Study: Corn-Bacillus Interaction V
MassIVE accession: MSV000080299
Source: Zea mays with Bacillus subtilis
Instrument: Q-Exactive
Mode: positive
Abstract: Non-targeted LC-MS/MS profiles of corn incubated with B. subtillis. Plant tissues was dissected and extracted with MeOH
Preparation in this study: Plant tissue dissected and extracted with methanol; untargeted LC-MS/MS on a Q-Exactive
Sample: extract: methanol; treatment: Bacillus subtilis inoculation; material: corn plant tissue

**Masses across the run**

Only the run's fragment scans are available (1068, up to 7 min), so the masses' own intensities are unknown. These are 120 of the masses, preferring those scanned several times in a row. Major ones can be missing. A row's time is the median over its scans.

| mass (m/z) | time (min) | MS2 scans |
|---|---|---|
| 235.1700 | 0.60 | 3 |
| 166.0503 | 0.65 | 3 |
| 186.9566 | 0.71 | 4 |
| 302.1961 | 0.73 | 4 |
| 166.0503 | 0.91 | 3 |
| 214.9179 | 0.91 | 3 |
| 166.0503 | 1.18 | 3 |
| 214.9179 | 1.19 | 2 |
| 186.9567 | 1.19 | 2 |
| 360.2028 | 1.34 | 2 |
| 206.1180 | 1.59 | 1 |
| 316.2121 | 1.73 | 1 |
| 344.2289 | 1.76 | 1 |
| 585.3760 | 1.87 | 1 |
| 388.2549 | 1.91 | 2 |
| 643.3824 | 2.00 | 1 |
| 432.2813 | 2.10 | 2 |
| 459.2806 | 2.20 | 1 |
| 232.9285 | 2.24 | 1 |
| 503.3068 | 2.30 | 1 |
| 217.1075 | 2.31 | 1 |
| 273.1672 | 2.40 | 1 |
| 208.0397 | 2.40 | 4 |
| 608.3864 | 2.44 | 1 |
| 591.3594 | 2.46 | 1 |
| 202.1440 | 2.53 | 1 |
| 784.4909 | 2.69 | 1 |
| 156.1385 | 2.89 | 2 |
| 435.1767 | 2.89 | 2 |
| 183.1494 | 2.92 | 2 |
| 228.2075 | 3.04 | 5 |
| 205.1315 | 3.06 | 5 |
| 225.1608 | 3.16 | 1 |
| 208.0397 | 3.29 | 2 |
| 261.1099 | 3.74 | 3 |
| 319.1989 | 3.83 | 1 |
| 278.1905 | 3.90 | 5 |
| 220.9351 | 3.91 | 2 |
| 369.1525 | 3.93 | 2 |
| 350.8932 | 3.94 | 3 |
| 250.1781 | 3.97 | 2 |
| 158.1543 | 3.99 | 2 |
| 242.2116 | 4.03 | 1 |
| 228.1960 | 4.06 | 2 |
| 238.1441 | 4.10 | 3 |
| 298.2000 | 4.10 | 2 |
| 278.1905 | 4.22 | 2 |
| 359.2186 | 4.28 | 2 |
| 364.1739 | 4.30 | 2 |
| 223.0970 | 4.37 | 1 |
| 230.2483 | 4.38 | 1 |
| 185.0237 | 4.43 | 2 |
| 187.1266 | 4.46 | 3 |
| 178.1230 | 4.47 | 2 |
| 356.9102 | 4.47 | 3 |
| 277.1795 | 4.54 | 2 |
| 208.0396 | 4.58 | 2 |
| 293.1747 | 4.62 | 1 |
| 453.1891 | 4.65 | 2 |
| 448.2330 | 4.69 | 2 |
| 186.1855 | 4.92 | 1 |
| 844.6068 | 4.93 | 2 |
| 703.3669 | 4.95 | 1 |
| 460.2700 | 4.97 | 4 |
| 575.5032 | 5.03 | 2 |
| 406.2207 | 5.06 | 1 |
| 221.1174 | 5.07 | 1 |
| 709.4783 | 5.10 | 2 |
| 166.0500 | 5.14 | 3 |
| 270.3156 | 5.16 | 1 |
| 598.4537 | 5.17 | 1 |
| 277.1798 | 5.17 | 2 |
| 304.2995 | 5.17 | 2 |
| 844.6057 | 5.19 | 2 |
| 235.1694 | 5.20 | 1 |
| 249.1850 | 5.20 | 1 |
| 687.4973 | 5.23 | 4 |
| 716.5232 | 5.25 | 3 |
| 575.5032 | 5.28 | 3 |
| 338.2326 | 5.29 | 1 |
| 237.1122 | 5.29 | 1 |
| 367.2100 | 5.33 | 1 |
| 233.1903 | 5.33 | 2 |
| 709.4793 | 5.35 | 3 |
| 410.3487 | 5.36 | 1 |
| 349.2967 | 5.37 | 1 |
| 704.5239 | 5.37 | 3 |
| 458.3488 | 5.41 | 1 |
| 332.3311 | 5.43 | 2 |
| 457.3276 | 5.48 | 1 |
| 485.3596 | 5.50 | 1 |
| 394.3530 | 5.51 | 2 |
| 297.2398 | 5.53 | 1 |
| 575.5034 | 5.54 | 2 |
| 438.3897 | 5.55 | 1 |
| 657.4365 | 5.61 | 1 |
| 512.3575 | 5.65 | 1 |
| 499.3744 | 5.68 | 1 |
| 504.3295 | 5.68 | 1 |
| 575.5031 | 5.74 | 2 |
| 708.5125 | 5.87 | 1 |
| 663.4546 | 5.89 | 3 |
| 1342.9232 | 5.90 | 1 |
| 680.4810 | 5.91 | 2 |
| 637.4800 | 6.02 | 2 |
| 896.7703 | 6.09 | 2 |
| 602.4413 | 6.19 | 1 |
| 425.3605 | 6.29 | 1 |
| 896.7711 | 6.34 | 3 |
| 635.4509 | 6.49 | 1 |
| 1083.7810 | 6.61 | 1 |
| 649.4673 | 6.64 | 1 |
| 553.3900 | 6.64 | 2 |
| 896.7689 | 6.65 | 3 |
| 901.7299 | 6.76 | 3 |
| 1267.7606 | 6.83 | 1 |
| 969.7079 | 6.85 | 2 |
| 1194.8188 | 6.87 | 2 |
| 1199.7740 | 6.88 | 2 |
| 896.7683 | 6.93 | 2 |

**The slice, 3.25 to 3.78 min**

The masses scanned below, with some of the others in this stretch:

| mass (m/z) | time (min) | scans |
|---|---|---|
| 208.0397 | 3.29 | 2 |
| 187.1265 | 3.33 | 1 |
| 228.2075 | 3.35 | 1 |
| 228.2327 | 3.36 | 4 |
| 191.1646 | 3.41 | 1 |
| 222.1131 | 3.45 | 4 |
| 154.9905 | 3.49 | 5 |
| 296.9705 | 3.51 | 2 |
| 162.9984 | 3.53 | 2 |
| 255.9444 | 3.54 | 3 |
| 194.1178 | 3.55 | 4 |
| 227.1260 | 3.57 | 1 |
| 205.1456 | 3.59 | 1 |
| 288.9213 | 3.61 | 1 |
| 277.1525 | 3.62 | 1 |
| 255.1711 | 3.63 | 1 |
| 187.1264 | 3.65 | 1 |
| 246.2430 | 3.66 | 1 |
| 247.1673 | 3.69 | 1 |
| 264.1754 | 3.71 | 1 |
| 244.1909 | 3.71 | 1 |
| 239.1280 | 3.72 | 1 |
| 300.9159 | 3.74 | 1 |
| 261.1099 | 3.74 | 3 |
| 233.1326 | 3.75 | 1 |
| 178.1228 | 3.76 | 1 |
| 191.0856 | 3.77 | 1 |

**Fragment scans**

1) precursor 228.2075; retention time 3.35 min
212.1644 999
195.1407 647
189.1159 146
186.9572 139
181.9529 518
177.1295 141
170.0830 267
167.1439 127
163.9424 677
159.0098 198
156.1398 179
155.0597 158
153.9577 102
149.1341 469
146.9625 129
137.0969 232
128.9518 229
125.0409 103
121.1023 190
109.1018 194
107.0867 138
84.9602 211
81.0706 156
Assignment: Formula: undetermined. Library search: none.

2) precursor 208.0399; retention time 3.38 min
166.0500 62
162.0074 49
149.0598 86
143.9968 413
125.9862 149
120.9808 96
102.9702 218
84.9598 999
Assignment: Probably not a sample metabolite as such: calcium adduct ion, CaC7H10N3O2+.

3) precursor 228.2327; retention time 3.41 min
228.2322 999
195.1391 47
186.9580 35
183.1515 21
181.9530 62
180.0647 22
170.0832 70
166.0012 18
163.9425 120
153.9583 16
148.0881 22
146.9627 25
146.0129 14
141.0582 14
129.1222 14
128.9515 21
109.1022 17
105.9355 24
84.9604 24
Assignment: Reads as inorganic or metal-containing ion.

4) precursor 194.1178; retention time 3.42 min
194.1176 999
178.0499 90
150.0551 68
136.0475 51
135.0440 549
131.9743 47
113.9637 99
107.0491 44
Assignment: Ion C11H16NO2+, likely [M+H]+ of C11H15NO2; structure open.
Annotated peaks: 107.0491 C7H7O+ | 135.0440 C8H7O2+ | 150.0551 C8H8NO2+ | 194.1176 C11H16NO2+ (precursor)

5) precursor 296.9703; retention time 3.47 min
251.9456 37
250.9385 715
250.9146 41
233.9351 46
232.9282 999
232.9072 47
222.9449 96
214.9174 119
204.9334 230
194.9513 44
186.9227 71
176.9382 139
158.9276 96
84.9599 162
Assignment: Reads as inorganic or metal-containing ion.

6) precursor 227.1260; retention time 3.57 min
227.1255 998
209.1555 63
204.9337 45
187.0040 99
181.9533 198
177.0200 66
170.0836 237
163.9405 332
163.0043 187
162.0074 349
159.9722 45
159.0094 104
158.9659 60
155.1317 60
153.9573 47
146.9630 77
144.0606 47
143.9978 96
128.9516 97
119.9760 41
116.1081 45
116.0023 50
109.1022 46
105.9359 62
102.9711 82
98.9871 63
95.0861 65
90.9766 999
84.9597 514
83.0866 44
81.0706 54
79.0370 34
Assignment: Ion formula probably C10H20NaO4+. This spectrum alone may not be enough to confirm it. Some main peaks are unassigned, so the spectrum may be mixed.

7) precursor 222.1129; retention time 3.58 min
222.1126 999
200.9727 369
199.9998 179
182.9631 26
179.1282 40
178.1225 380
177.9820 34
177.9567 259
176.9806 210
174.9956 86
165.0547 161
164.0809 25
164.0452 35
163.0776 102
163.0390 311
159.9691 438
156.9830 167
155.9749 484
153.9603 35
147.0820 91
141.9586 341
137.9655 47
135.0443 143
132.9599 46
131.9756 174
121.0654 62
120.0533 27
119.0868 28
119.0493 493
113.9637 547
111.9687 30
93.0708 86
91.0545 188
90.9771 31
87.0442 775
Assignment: Ion formula probably C12H16NO3+.

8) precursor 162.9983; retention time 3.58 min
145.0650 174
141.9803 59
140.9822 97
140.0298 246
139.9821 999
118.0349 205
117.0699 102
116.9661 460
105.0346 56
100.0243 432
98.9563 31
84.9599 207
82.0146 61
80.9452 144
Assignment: Reads as inorganic or metal-containing ion. This scan alone may not settle the call.

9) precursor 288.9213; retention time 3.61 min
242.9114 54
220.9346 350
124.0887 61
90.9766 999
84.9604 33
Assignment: Reads as inorganic or metal-containing ion.

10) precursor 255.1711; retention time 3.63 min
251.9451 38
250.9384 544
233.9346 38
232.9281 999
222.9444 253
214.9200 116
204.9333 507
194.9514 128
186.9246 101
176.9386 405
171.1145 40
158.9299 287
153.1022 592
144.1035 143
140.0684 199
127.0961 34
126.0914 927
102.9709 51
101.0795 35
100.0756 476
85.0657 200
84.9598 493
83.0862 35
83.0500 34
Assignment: Ion formula probably C16H24NaO+. This ion alone may not settle the call. Some main peaks are unassigned, so the spectrum may be mixed.

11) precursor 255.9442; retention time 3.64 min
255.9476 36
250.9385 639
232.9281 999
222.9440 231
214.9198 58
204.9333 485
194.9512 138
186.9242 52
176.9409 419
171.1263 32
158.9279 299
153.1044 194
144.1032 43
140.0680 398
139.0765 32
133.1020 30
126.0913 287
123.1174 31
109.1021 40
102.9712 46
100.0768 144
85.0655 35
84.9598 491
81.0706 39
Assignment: Reads as inorganic or metal-containing ion.

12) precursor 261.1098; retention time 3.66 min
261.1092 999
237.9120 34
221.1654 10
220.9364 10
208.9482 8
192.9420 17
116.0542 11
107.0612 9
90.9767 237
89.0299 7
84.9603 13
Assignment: The ion is C13H18NaO4+. This ion alone may not settle the call.

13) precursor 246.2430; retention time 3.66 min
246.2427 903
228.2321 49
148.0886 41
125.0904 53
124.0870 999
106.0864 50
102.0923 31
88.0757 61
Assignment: The ion is C14H32NO2+.

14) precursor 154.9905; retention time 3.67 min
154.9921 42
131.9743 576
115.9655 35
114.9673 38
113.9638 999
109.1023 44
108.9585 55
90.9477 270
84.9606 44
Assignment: Reads as inorganic or metal-containing ion.

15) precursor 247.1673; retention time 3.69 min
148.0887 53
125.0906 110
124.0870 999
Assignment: Ion formula probably C12H19N6+.
Annotated peaks: 124.0870 C6H10N3+

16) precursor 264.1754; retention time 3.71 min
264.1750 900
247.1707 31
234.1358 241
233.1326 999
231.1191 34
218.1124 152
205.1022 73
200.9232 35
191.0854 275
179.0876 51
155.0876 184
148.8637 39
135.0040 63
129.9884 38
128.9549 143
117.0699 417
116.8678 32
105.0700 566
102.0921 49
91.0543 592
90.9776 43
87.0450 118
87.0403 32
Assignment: The ion is C19H22N+. Likely class: Dibenzocycloheptenes.
Annotated peaks: 91.0543 C7H7+ | 105.0700 C8H9+ | 117.0699 C9H9+ | 191.0854 C15H11+ | 205.1022 C16H13+ | 233.1326 C18H17+ | 264.1750 C19H22N+ (precursor)

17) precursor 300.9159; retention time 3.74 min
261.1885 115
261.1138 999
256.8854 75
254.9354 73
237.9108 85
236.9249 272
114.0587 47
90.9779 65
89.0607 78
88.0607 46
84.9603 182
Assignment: Reads as inorganic or metal-containing ion.

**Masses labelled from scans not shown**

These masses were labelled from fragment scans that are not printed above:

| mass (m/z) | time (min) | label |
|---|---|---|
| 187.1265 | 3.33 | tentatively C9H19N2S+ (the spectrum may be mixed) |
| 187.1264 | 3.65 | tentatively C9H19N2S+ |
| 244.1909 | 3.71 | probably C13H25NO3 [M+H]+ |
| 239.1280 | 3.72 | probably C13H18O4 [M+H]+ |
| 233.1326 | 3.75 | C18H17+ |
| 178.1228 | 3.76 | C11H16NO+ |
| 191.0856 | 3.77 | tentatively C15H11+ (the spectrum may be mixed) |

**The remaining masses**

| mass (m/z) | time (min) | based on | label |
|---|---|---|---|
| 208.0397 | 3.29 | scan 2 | probably a calcium adduct ion |
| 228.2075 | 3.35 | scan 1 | not assigned |
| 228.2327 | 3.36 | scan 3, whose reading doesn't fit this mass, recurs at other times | not assigned (perhaps background, or a peak's tail) |
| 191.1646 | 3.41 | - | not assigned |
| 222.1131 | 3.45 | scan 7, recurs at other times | tentatively C12H16NO3+ (perhaps background, or a peak's tail) |
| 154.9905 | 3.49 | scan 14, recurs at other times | probably an inorganic or metal-containing ion (perhaps background, or a peak's tail) |
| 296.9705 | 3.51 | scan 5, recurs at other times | probably an inorganic or metal-containing ion (perhaps background, or a peak's tail) |
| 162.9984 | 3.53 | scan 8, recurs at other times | probably an inorganic or metal-containing ion (perhaps background, or a peak's tail) |
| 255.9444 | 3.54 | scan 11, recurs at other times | probably an inorganic or metal-containing ion (perhaps background, or a peak's tail) |
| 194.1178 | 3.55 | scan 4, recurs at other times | probably C11H15NO2 [M+H]+ (perhaps background, or a peak's tail) |
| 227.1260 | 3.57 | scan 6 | tentatively C10H20NaO4+ (the spectrum may be mixed) |
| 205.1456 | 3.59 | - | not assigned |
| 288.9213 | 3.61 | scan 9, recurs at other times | probably an inorganic or metal-containing ion (perhaps background, or a peak's tail) |
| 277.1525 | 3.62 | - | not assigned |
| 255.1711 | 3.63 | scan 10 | tentatively C16H24NaO+ (the spectrum may be mixed) |
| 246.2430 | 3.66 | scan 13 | probably C14H32NO2+ |
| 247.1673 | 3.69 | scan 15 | tentatively C12H19N6+ |
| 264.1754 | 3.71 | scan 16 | C19H22N+ |
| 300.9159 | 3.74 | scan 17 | probably an inorganic or metal-containing ion |
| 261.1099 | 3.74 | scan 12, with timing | probably [M+Na]+ of the molecule that gives 239.1280 (C13H18O4) |

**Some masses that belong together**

- At 3.72 min, 2 masses probably come from one molecule, C13H18O4: 239.1280 [M+H]+ and 261.1099 [M+Na]+.